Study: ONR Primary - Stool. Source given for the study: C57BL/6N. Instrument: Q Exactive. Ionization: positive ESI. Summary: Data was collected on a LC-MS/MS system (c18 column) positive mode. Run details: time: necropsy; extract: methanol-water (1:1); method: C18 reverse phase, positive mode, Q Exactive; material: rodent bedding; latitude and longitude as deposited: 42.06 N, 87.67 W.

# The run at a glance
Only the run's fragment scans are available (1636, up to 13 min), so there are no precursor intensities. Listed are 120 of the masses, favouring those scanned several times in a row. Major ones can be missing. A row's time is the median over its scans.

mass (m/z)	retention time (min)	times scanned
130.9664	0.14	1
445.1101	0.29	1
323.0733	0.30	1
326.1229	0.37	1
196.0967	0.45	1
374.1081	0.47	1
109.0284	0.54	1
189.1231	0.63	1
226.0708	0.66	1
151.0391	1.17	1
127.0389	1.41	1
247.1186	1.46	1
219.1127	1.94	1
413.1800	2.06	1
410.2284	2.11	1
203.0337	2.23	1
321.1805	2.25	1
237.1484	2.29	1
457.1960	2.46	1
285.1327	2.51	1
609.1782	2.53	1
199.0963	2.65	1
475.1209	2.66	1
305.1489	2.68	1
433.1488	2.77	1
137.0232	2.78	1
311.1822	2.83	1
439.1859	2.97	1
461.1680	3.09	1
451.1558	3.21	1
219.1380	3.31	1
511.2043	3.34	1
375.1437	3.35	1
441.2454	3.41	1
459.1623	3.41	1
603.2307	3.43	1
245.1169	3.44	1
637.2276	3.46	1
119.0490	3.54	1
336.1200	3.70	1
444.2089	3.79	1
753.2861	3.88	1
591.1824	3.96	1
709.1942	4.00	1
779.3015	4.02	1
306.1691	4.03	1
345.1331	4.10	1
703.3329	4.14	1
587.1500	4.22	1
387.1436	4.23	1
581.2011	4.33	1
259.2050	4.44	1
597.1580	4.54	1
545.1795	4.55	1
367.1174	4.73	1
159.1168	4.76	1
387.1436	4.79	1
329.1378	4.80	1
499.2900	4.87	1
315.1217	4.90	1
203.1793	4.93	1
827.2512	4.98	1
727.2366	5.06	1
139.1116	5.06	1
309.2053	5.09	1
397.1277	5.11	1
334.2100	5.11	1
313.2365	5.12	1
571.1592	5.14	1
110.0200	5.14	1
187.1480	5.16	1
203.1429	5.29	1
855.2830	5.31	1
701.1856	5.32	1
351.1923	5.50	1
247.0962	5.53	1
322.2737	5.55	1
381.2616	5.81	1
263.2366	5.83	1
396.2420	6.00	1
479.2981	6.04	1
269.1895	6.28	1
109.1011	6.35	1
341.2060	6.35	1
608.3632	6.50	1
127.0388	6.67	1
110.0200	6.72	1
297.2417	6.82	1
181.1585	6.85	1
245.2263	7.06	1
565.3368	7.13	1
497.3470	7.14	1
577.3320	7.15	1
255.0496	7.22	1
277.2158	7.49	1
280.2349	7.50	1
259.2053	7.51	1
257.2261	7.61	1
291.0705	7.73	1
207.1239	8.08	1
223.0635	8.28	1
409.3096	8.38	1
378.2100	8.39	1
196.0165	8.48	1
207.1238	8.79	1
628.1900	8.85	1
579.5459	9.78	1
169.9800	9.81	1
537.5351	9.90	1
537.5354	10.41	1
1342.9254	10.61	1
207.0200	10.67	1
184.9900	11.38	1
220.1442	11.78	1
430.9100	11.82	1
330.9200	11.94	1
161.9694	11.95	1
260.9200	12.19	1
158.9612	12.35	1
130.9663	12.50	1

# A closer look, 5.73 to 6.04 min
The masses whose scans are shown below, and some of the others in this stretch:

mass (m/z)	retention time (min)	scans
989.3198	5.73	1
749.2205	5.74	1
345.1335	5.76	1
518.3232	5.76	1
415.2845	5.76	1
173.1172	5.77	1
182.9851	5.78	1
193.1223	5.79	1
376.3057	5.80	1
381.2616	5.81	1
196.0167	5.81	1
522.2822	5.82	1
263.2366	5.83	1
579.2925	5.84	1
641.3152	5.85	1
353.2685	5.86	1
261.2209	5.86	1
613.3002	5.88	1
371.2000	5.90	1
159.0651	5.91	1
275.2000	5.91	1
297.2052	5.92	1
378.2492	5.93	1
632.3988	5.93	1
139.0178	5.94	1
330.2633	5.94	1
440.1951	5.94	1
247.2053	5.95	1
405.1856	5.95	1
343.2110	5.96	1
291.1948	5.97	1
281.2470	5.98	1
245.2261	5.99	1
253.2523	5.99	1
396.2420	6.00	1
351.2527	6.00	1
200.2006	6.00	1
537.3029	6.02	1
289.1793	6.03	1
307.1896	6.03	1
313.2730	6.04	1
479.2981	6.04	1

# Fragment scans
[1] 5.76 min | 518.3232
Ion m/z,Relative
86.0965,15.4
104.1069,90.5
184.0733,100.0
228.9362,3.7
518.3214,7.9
Likely formula C26H48NO7P ([M+H]+, ion C26H49NO7P+).
Assigned peaks:
m/z 518.3214 precursor
m/z 184.0733 C5H15NO4P+
m/z 104.1069 C5H14NO+
m/z 86.0965 C5H12N+

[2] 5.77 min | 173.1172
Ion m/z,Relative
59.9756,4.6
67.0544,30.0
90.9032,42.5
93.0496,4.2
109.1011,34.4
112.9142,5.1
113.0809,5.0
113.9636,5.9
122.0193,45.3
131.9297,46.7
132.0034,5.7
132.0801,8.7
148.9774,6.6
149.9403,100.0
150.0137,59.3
Likely formula C9H16O3 ([M+H]+, ion C9H17O3+). Some main peaks are unassigned, so the spectrum may be mixed.

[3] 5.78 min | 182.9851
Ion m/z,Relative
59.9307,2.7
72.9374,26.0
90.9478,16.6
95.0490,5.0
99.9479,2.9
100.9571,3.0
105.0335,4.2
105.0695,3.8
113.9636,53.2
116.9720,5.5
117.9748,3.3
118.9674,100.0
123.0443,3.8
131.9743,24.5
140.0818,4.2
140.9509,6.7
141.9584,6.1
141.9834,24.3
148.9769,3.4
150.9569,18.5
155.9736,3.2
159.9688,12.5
Reads as inorganic or metal-containing ion.

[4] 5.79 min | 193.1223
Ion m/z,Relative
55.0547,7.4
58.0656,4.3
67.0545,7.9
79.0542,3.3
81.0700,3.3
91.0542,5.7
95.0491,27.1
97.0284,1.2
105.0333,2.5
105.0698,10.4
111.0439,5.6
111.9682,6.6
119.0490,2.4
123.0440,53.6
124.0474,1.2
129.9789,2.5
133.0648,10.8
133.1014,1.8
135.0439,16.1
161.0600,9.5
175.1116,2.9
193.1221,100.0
Likely formula C12H16O2 ([M+H]+, ion C12H17O2+).
Assigned peaks:
m/z 193.1221 precursor
m/z 175.1116 C12H15O+ loss of H2O
m/z 135.0439 C8H7O2+ loss of C4H10
m/z 133.0648 C9H9O+ loss of C3H8O
m/z 123.0440 C7H7O2+ loss of C5H10
m/z 119.0490 C8H7O+ loss of C4H10O
m/z 111.0439 C6H7O2+ loss of C6H10
m/z 105.0698 C8H9+ loss of C4H8O2
m/z 105.0333 C7H5O+ loss of C5H12O
m/z 95.0491 C6H7O+ loss of C6H10O
m/z 91.0542 C7H7+ loss of C5H10O2
m/z 81.0700 C6H9+ loss of C6H8O2
m/z 79.0542 C6H7+ loss of C6H10O2
m/z 67.0545 C5H7+ loss of C7H10O2
m/z 55.0547 C4H7+ loss of C8H10O2
Ranked candidates for C12H16O2 [M+H]+:
6-[(E)-Hept-1-enyl]-alpha-pyrone, CCCCCC=Cc1cccc(=O)o1 0.33
1-(furan-2-yl)oct-2-yn-1-ol, CCCCCC#CC(O)c1ccco1 0.03
not listed 0.64

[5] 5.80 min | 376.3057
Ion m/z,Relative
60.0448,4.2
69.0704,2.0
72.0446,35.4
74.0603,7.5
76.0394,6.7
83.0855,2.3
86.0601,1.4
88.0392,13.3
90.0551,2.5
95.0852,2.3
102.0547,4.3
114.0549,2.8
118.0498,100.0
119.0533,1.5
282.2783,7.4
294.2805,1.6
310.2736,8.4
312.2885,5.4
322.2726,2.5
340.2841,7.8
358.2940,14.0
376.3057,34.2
Likely formula C20H41NO5 ([M+H]+, ion C20H42NO5+). Likely class: Carboxylic acids and derivatives.
Assigned peaks:
m/z 376.3057 precursor
m/z 358.2940 C20H40NO4+ loss of H2O
m/z 340.2841 C20H38NO3+ loss of 2 H2O
m/z 312.2885 C19H38NO2+ loss of CH2O2 + H2O
m/z 310.2736 C19H36NO2+
m/z 282.2783 C18H36NO+ loss of C2H6O4
m/z 118.0498 C4H8NO3+
m/z 102.0547 C4H8NO2+
m/z 88.0392 C3H6NO2+
m/z 76.0394 C2H6NO2+
m/z 74.0603 C3H8NO+
m/z 72.0446 C3H6NO+
m/z 60.0448 C2H6NO+
Ranked candidates for C20H41NO5 [M+H]+:
CCCCCCCCCCCCCCC(O)C(O)C(CO)NCC(=O)O (in silico) 0.19
not listed 0.81

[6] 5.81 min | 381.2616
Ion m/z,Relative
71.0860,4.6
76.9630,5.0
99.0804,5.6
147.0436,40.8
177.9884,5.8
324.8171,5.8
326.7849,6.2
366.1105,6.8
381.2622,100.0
Small ions: 99.0804 C6H11O+, 71.0860 C5H11+. Ranked ion formulas (unconfirmed): C22H37O5+ 0.13. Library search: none.

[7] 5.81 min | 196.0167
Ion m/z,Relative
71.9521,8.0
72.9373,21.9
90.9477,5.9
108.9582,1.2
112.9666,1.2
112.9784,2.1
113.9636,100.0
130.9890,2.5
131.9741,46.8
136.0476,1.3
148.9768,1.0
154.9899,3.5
Reads as inorganic or metal-containing ion.

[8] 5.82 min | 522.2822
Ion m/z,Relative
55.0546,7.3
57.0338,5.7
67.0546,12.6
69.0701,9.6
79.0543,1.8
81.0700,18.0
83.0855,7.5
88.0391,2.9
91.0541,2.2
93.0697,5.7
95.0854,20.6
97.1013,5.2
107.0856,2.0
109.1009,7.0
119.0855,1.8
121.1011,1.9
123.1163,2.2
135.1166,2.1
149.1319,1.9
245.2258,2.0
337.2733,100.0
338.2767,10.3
Composition C24H45NO9P+; not identified further.
Assigned peaks:
m/z 337.2733 C21H37O3+ loss of C3H8NO6P
m/z 109.1009 C8H13+
m/z 97.1013 C7H13+
m/z 95.0854 C7H11+
m/z 93.0697 C7H9+
m/z 83.0855 C6H11+
m/z 81.0700 C6H9+
m/z 69.0701 C5H9+
m/z 67.0546 C5H7+
m/z 57.0338 C3H5O+
m/z 55.0546 C4H7+

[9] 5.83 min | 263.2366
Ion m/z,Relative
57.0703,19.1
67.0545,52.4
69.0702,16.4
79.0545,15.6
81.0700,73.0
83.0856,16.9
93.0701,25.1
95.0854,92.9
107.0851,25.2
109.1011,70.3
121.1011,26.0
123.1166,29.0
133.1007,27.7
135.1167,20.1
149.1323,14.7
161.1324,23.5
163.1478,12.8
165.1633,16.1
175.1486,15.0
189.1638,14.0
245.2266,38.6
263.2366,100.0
Composition C18H31O+; not identified further. Likely class: Fatty Acyls.
Assigned peaks:
m/z 263.2366 precursor
m/z 245.2266 C18H29+ loss of H2O
m/z 189.1638 C14H21+ loss of C4H10O
m/z 175.1486 C13H19+ loss of C5H12O
m/z 165.1633 C12H21+ loss of C6H10O
m/z 163.1478 C12H19+ loss of C6H12O
m/z 161.1324 C12H17+ loss of C6H14O
m/z 149.1323 C11H17+ loss of C7H14O
m/z 135.1167 C10H15+ loss of C8H16O
m/z 133.1007 C10H13+ loss of C8H18O
m/z 123.1166 C9H15+ loss of C9H16O
m/z 121.1011 C9H13+ loss of C9H18O
m/z 109.1011 C8H13+ loss of C10H18O
m/z 107.0851 C8H11+ loss of C10H20O
m/z 95.0854 C7H11+ loss of C11H20O
m/z 93.0701 C7H9+ loss of C11H22O
m/z 83.0856 C6H11+ loss of C12H20O
m/z 81.0700 C6H9+ loss of C12H22O
m/z 79.0545 C6H7+ loss of C12H24O
m/z 69.0702 C5H9+ loss of C13H22O
m/z 67.0545 C5H7+ loss of C13H24O
m/z 57.0703 C4H9+

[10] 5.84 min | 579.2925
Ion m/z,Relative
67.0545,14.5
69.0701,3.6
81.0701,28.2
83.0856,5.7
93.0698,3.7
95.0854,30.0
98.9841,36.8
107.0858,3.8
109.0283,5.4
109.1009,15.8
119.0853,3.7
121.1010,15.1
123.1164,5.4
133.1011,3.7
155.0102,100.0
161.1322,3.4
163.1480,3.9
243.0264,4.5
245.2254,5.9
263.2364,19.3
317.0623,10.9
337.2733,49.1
Best ion formula, uncertain: C27H48O11P+. Likely class: Glycerophospholipids.
Assigned peaks:
m/z 337.2733 C21H37O3+
m/z 317.0623 C9H18O10P+
m/z 263.2364 C18H31O+
m/z 245.2254 C18H29+
m/z 243.0264 C6H12O8P+
m/z 155.0102 C3H8O5P+
m/z 123.1164 C9H15+
m/z 121.1010 C9H13+
m/z 109.1009 C8H13+
m/z 109.0283 C6H5O2+
m/z 98.9841 H4O4P+
m/z 95.0854 C7H11+
m/z 83.0856 C6H11+
m/z 81.0701 C6H9+
m/z 67.0545 C5H7+

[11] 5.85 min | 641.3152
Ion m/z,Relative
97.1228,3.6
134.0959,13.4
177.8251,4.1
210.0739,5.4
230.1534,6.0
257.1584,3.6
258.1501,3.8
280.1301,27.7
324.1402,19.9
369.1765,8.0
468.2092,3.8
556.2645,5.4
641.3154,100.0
Likely formula C31H46N4O9 ([M+Na]+, ion C31H46N4NaO9+).
Assigned peaks:
m/z 641.3154 precursor
m/z 468.2092 C23H31N3NaO6+ loss of C8H15NO3
m/z 369.1765 C16H25N4O6+
m/z 324.1402 C11H22N3O8+
m/z 280.1301 C16H19NNaO2+
m/z 257.1584 C9H22N4NaO3+
m/z 230.1534 C15H20NO+
m/z 210.0739 C8H13NNaO4+
m/z 134.0959 C9H12N+
Ranked candidates for C31H46N4O9 [M+Na]+:
Guangomide A, CC(C)CC1OC(=O)C(C)N=C(O)C(C(C)(C)O)OC(=O)C(C)N(C)C(=O)C(C)N=C(O)C(Cc2ccccc2)N(C)C1=O 0.16
CC(C)CC1OC(=O)C(C)NC(=O)C(C(C)CO)OC(=O)C(C)N(C)C(=O)C(C)NC(=O)C(Cc2ccccc2)N(C)C1=O (in silico) 0.08
CC(C)CC1OC(=O)C(CO)NC(=O)C(C(C)C)OC(=O)C(C)N(C)C(=O)C(C)NC(=O)C(Cc2ccccc2)N(C)C1=O (in silico) 0.03
not listed 0.73

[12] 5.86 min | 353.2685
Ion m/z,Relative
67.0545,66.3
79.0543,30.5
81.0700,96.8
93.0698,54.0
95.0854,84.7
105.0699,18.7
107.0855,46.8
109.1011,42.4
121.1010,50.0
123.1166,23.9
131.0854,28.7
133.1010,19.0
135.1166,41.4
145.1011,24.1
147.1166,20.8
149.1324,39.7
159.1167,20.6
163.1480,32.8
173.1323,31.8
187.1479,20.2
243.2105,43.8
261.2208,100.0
[M+H]+ of MG 18:3, C21H36O4.
Assigned peaks:
m/z 261.2208 C18H29O+ loss of C3H8O3
m/z 243.2105 C18H27+
m/z 187.1479 C14H19+
m/z 173.1323 C13H17+
m/z 163.1480 C12H19+ loss of C9H18O4
m/z 159.1167 C12H15+
m/z 149.1324 C11H17+
m/z 147.1166 C11H15+
m/z 145.1011 C11H13+
m/z 135.1166 C10H15+
m/z 133.1010 C10H13+
m/z 131.0854 C10H11+
m/z 123.1166 C9H15+
m/z 121.1010 C9H13+
m/z 109.1011 C8H13+
m/z 107.0855 C8H11+
m/z 105.0699 C8H9+
m/z 95.0854 C7H11+
m/z 93.0698 C7H9+
m/z 81.0700 C6H9+
m/z 79.0543 C6H7+
m/z 67.0545 C5H7+

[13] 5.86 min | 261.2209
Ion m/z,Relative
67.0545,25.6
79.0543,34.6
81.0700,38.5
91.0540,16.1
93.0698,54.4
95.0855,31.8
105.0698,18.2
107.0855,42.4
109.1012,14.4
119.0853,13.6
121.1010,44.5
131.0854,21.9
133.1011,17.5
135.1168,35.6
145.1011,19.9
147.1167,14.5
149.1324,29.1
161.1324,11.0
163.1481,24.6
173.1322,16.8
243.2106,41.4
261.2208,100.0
Composition C18H29O+; not identified further.
Assigned peaks:
m/z 261.2208 precursor
m/z 243.2106 C18H27+ loss of H2O
m/z 173.1322 C13H17+ loss of C5H12O
m/z 163.1481 C12H19+ loss of C6H10O
m/z 161.1324 C12H17+ loss of C6H12O
m/z 149.1324 C11H17+ loss of C7H12O
m/z 147.1167 C11H15+ loss of C7H14O
m/z 145.1011 C11H13+ loss of C7H16O
m/z 135.1168 C10H15+ loss of C8H14O
m/z 133.1011 C10H13+ loss of C8H16O
m/z 131.0854 C10H11+ loss of C8H18O
m/z 121.1010 C9H13+ loss of C9H16O
m/z 119.0853 C9H11+ loss of C9H18O
m/z 109.1012 C8H13+ loss of C10H16O
m/z 107.0855 C8H11+ loss of C10H18O
m/z 105.0698 C8H9+ loss of C10H20O
m/z 95.0855 C7H11+ loss of C11H18O
m/z 93.0698 C7H9+ loss of C11H20O
m/z 91.0540 C7H7+ loss of C11H22O
m/z 81.0700 C6H9+ loss of C12H20O
m/z 79.0543 C6H7+ loss of C12H22O
m/z 67.0545 C5H7+ loss of C13H22O

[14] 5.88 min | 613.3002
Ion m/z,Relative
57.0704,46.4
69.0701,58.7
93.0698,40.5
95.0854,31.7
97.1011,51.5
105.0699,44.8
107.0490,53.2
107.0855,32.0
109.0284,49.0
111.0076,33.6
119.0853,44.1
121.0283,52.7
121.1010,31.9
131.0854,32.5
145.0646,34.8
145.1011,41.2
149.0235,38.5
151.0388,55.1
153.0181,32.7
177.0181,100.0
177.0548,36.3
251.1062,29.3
Best ion formula, uncertain: C34H45O10+.
Assigned peaks:
m/z 251.1062 C17H15O2+
m/z 177.0548 C10H9O3+
m/z 177.0181 C9H5O4+
m/z 153.0181 C7H5O4+
m/z 151.0388 C8H7O3+
m/z 149.0235 C8H5O3+
m/z 145.1011 C11H13+
m/z 145.0646 C10H9O+
m/z 131.0854 C10H11+
m/z 121.1010 C9H13+
m/z 121.0283 C7H5O2+
m/z 119.0853 C9H11+
m/z 111.0076 C5H3O3+
m/z 109.0284 C6H5O2+
m/z 107.0855 C8H11+
m/z 107.0490 C7H7O+
m/z 105.0699 C8H9+
m/z 97.1011 C7H13+
m/z 95.0854 C7H11+
m/z 93.0698 C7H9+
m/z 69.0701 C5H9+
m/z 57.0704 C4H9+

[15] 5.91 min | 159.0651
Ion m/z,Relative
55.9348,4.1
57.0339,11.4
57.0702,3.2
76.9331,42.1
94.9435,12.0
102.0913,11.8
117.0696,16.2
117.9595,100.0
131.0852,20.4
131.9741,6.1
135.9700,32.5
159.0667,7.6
Reads as inorganic or metal-containing ion. A better scan would help confirm this.

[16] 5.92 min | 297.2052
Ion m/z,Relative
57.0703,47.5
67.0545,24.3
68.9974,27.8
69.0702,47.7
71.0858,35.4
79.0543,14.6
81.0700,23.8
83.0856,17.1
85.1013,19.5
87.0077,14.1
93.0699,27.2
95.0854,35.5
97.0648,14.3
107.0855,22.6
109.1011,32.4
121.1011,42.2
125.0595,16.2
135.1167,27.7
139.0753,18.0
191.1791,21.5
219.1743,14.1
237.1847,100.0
Best ion formula, uncertain: C17H29O4+.
Assigned peaks:
m/z 237.1847 C15H25O2+ loss of C2H4O2
m/z 219.1743 C15H23O+ loss of C2H6O3
m/z 191.1791 C14H23+ loss of C3H6O4
m/z 139.0753 C8H11O2+ loss of C9H18O2
m/z 135.1167 C10H15+ loss of C7H14O4
m/z 125.0595 C7H9O2+ loss of C10H20O2
m/z 121.1011 C9H13+ loss of C8H16O4
m/z 109.1011 C8H13+ loss of C9H16O4
m/z 107.0855 C8H11+ loss of C9H18O4
m/z 97.0648 C6H9O+
m/z 95.0854 C7H11+
m/z 93.0699 C7H9+
m/z 87.0077 C3H3O3+
m/z 85.1013 C6H13+
m/z 83.0856 C6H11+
m/z 81.0700 C6H9+
m/z 79.0543 C6H7+
m/z 71.0858 C5H11+
m/z 69.0702 C5H9+
m/z 68.9974 C3HO2+
m/z 67.0545 C5H7+
m/z 57.0703 C4H9+

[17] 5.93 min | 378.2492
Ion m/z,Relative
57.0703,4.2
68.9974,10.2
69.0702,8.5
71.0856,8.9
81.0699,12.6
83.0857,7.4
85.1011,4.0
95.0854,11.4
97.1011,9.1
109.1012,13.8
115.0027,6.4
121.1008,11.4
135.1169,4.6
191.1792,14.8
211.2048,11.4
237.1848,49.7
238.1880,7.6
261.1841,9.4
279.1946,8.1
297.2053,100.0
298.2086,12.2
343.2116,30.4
Neutral losses: H2O + NH3 to 343.2116. Small ions: 121.1008 C9H13+, 115.0027 C4H3O4+, 109.1012 C8H13+, 97.1011 C7H13+, 95.0854 C7H11+, 83.0857 C6H11+, 81.0699 C6H9+, 71.0856 C5H11+, 69.0702 C5H9+. Ranked ion formulas (unconfirmed): C18H36NO7+ 0.45. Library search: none.

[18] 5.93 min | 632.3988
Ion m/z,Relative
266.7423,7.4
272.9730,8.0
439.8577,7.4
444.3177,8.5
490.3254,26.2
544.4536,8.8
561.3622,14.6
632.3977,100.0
Best ion formula, uncertain: C31H55N5NaO7+.

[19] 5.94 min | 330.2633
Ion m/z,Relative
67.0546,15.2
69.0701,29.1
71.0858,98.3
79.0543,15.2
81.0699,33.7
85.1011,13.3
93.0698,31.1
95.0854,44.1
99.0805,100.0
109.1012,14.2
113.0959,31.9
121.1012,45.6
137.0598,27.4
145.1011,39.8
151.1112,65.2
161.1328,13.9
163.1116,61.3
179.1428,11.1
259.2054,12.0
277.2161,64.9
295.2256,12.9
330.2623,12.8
Composition C18H36NO4+; not identified further.
Assigned peaks:
m/z 330.2623 precursor
m/z 295.2256 C18H31O3+ loss of H2O + NH3
m/z 277.2161 C18H29O2+ loss of 2 H2O + NH3
m/z 259.2054 C18H27O+
m/z 179.1428 C12H19O+
m/z 163.1116 C11H15O+
m/z 161.1328 C12H17+
m/z 151.1112 C10H15O+
m/z 145.1011 C11H13+
m/z 137.0598 C8H9O2+
m/z 121.1012 C9H13+
m/z 113.0959 C7H13O+
m/z 109.1012 C8H13+
m/z 99.0805 C6H11O+
m/z 95.0854 C7H11+
m/z 93.0698 C7H9+
m/z 85.1011 C6H13+
m/z 81.0699 C6H9+
m/z 79.0543 C6H7+
m/z 71.0858 C5H11+
m/z 69.0701 C5H9+
m/z 67.0546 C5H7+

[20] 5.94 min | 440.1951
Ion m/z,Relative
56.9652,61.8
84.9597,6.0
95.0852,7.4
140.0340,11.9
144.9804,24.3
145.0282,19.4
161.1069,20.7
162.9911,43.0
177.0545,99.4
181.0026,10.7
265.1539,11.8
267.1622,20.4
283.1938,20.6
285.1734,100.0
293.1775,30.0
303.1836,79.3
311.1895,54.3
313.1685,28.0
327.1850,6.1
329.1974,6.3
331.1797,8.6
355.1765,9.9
Small ions: 161.1069 C10H13N2+, 140.0340 C6H6NO3+, 95.0852 C7H11+. No confident formula. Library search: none.

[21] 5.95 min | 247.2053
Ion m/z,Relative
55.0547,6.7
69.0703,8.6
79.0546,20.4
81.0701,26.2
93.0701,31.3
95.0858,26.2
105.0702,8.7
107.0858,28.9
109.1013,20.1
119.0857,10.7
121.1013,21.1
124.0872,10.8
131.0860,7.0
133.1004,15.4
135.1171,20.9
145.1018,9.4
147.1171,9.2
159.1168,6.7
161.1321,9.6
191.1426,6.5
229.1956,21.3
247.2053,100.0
Composition C17H27O+; not identified further.
Assigned peaks:
m/z 247.2053 precursor
m/z 229.1956 C17H25+ loss of H2O
m/z 191.1426 C13H19O+ loss of C4H8
m/z 161.1321 C12H17+ loss of C5H10O
m/z 159.1168 C12H15+ loss of C5H12O
m/z 147.1171 C11H15+ loss of C6H12O
m/z 145.1018 C11H13+ loss of C6H14O
m/z 135.1171 C10H15+ loss of C7H12O
m/z 133.1004 C10H13+ loss of C7H14O
m/z 131.0860 C10H11+ loss of C7H16O
m/z 121.1013 C9H13+ loss of C8H14O
m/z 119.0857 C9H11+ loss of C8H16O
m/z 109.1013 C8H13+ loss of C9H14O
m/z 107.0858 C8H11+ loss of C9H16O
m/z 105.0702 C8H9+ loss of C9H18O
m/z 95.0858 C7H11+ loss of C10H16O
m/z 93.0701 C7H9+ loss of C10H18O
m/z 81.0701 C6H9+ loss of C11H18O
m/z 79.0546 C6H7+ loss of C11H20O
m/z 69.0703 C5H9+ loss of C12H18O
m/z 55.0547 C4H7+ loss of C13H20O

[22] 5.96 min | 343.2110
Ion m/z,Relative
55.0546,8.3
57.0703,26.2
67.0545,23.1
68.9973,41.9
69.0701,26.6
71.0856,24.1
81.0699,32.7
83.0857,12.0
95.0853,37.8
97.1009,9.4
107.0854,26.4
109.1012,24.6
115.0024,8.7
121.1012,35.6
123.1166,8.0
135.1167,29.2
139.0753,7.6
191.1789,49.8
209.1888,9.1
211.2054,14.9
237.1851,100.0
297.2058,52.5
Composition C18H31O6+; not identified further.
Assigned peaks:
m/z 297.2058 C17H29O4+ loss of CH2O2
m/z 237.1851 C15H25O2+ loss of C3H6O4
m/z 211.2054 C14H27O+ loss of C4H4O5
m/z 191.1789 C14H23+ loss of C4H8O6
m/z 139.0753 C8H11O2+
m/z 135.1167 C10H15+
m/z 123.1166 C9H15+
m/z 121.1012 C9H13+
m/z 115.0024 C4H3O4+
m/z 109.1012 C8H13+
m/z 107.0854 C8H11+
m/z 97.1009 C7H13+
m/z 95.0853 C7H11+
m/z 83.0857 C6H11+
m/z 81.0699 C6H9+
m/z 71.0856 C5H11+
m/z 69.0701 C5H9+
m/z 68.9973 C3HO2+
m/z 67.0545 C5H7+
m/z 57.0703 C4H9+
m/z 55.0546 C4H7+

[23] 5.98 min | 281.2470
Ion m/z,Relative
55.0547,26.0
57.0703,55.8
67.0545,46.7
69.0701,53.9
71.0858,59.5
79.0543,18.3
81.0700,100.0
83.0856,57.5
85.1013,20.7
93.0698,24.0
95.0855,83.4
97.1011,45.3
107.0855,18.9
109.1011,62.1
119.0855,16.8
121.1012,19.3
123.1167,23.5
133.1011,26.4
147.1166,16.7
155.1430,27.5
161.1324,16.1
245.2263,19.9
Composition C18H33O2+; not identified further.
Assigned peaks:
m/z 245.2263 C18H29+ loss of 2 H2O
m/z 155.1430 C10H19O+ loss of C8H14O
m/z 147.1166 C11H15+
m/z 133.1011 C10H13+
m/z 123.1167 C9H15+ loss of C9H18O2
m/z 121.1012 C9H13+ loss of C9H20O2
m/z 119.0855 C9H11+
m/z 109.1011 C8H13+ loss of C10H20O2
m/z 107.0855 C8H11+ loss of C10H22O2
m/z 97.1011 C7H13+ loss of C11H20O2
m/z 95.0855 C7H11+ loss of C11H22O2
m/z 93.0698 C7H9+ loss of C11H24O2
m/z 85.1013 C6H13+ loss of C12H20O2
m/z 83.0856 C6H11+ loss of C12H22O2
m/z 81.0700 C6H9+
m/z 79.0543 C6H7+
m/z 71.0858 C5H11+
m/z 69.0701 C5H9+
m/z 67.0545 C5H7+
m/z 57.0703 C4H9+
m/z 55.0547 C4H7+

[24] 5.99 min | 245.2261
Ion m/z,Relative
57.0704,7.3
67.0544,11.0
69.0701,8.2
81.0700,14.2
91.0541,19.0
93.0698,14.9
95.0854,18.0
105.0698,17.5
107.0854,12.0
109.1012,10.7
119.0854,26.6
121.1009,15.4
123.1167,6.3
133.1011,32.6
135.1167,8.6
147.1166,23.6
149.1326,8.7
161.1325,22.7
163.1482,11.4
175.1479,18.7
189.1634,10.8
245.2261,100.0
Composition C18H29+; not identified further.
Assigned peaks:
m/z 245.2261 precursor
m/z 189.1634 C14H21+ loss of C4H8
m/z 175.1479 C13H19+ loss of C5H10
m/z 163.1482 C12H19+ loss of C6H10
m/z 161.1325 C12H17+ loss of C6H12
m/z 149.1326 C11H17+ loss of C7H12
m/z 147.1166 C11H15+ loss of C7H14
m/z 135.1167 C10H15+ loss of C8H14
m/z 133.1011 C10H13+ loss of C8H16
m/z 123.1167 C9H15+ loss of C9H14
m/z 121.1009 C9H13+ loss of C9H16
m/z 119.0854 C9H11+ loss of C9H18
m/z 109.1012 C8H13+ loss of C10H16
m/z 107.0854 C8H11+ loss of C10H18
m/z 105.0698 C8H9+ loss of C10H20
m/z 95.0854 C7H11+ loss of C11H18
m/z 93.0698 C7H9+ loss of C11H20
m/z 91.0541 C7H7+ loss of C11H22
m/z 81.0700 C6H9+ loss of C12H20
m/z 69.0701 C5H9+ loss of C13H20
m/z 67.0544 C5H7+ loss of C13H22
m/z 57.0704 C4H9+ loss of C14H20

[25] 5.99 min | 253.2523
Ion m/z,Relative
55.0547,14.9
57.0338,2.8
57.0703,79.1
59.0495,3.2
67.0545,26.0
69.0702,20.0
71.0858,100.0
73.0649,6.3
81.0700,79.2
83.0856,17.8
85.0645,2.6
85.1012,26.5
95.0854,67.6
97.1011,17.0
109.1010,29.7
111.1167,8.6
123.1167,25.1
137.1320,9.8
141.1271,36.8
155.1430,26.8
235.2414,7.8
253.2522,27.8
Composition C17H33O+; not identified further. Likely class: Fatty Acyls.
Assigned peaks:
m/z 253.2522 precursor
m/z 235.2414 C17H31+ loss of H2O
m/z 155.1430 C10H19O+ loss of C7H14
m/z 141.1271 C9H17O+ loss of C8H16
m/z 137.1320 C10H17+ loss of C7H16O
m/z 123.1167 C9H15+ loss of C8H18O
m/z 111.1167 C8H15+ loss of C9H18O
m/z 109.1010 C8H13+ loss of C9H20O
m/z 97.1011 C7H13+ loss of C10H20O
m/z 95.0854 C7H11+ loss of C10H22O
m/z 85.1012 C6H13+ loss of C11H20O
m/z 83.0856 C6H11+ loss of C11H22O
m/z 81.0700 C6H9+ loss of C11H24O
m/z 73.0649 C4H9O+ loss of C13H24
m/z 71.0858 C5H11+ loss of C12H22O
m/z 69.0702 C5H9+ loss of C12H24O
m/z 67.0545 C5H7+ loss of C12H26O
m/z 57.0703 C4H9+ loss of C13H24O
m/z 55.0547 C4H7+ loss of C13H26O

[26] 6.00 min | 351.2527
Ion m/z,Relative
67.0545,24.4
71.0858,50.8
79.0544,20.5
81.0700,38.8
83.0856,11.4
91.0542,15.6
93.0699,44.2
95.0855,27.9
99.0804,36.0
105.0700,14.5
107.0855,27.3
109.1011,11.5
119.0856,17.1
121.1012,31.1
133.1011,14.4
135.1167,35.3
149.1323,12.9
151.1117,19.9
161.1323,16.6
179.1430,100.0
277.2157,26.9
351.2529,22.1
Composition C21H35O4+; not identified further.
Assigned peaks:
m/z 351.2529 precursor
m/z 277.2157 C18H29O2+ loss of C3H6O2
m/z 179.1430 C12H19O+ loss of C9H16O3
m/z 161.1323 C12H17+ loss of C9H18O4
m/z 151.1117 C10H15O+
m/z 149.1323 C11H17+
m/z 135.1167 C10H15+
m/z 133.1011 C10H13+
m/z 121.1012 C9H13+
m/z 119.0856 C9H11+
m/z 109.1011 C8H13+
m/z 107.0855 C8H11+
m/z 105.0700 C8H9+
m/z 99.0804 C6H11O+
m/z 95.0855 C7H11+
m/z 93.0699 C7H9+
m/z 91.0542 C7H7+
m/z 83.0856 C6H11+
m/z 81.0700 C6H9+
m/z 79.0544 C6H7+
m/z 71.0858 C5H11+
m/z 67.0545 C5H7+

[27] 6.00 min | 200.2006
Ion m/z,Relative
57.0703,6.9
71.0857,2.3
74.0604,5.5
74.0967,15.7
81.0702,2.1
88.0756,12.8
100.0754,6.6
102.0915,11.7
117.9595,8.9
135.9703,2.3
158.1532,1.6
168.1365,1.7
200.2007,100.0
Likely formula C12H25NO ([M+H]+, ion C12H26NO+).
Assigned peaks:
m/z 200.2007 precursor
m/z 158.1532 C9H20NO+ loss of C3H6
m/z 102.0915 C5H12NO+ loss of C7H14
m/z 100.0754 C5H10NO+ loss of C7H16
m/z 88.0756 C4H10NO+ loss of C8H16
m/z 81.0702 C6H9+
m/z 74.0967 C4H12N+ loss of C8H14O
m/z 74.0604 C3H8NO+ loss of C9H18
m/z 71.0857 C5H11+ loss of C7H15NO
m/z 57.0703 C4H9+ loss of C8H17NO
Ranked candidates for C12H25NO [M+H]+:
N,N-diethyloctanamide, CCCCCCCC(=O)N(CC)CC 0.09
Dodecanamide, CCCCCCCCCCCC(N)=O 0.07
not listed 0.84

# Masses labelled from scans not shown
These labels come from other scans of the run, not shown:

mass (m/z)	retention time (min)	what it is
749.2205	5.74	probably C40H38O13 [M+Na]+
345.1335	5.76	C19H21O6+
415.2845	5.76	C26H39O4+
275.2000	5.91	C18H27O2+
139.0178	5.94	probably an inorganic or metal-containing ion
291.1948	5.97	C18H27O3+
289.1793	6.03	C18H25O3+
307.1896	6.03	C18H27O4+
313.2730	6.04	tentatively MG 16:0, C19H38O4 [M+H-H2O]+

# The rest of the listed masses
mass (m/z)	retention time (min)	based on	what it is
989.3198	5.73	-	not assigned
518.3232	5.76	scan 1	probably C26H48NO7P [M+H]+
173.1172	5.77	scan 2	probably C9H16O3 [M+H]+ (the spectrum may be mixed)
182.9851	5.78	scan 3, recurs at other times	probably an inorganic or metal-containing ion (perhaps background, or a peak's tail)
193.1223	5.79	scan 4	probably C12H16O2 [M+H]+
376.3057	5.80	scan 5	probably C20H41NO5 [M+H]+
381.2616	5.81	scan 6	not assigned
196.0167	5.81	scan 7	probably an inorganic or metal-containing ion
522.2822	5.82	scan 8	C24H45NO9P+
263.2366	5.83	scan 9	C18H31O+
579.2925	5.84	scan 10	tentatively C27H48O11P+
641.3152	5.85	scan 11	probably C31H46N4O9 [M+Na]+
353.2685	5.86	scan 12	MG 18:3, C21H36O4 [M+H]+
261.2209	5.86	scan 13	C18H29O+
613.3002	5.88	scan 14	tentatively C34H45O10+
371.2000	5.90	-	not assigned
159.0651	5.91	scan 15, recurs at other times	probably an inorganic or metal-containing ion (perhaps background, or a peak's tail)
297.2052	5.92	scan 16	tentatively C17H29O4+
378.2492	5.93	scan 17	not assigned
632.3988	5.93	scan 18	tentatively C31H55N5NaO7+
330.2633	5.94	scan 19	C18H36NO4+
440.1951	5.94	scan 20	not assigned
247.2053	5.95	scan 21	C17H27O+
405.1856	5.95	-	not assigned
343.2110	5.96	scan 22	C18H31O6+
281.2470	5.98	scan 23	C18H33O2+
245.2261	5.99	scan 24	C18H29+
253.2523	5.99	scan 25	C17H33O+
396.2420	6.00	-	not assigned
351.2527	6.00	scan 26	C21H35O4+
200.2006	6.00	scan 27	probably C12H25NO [M+H]+
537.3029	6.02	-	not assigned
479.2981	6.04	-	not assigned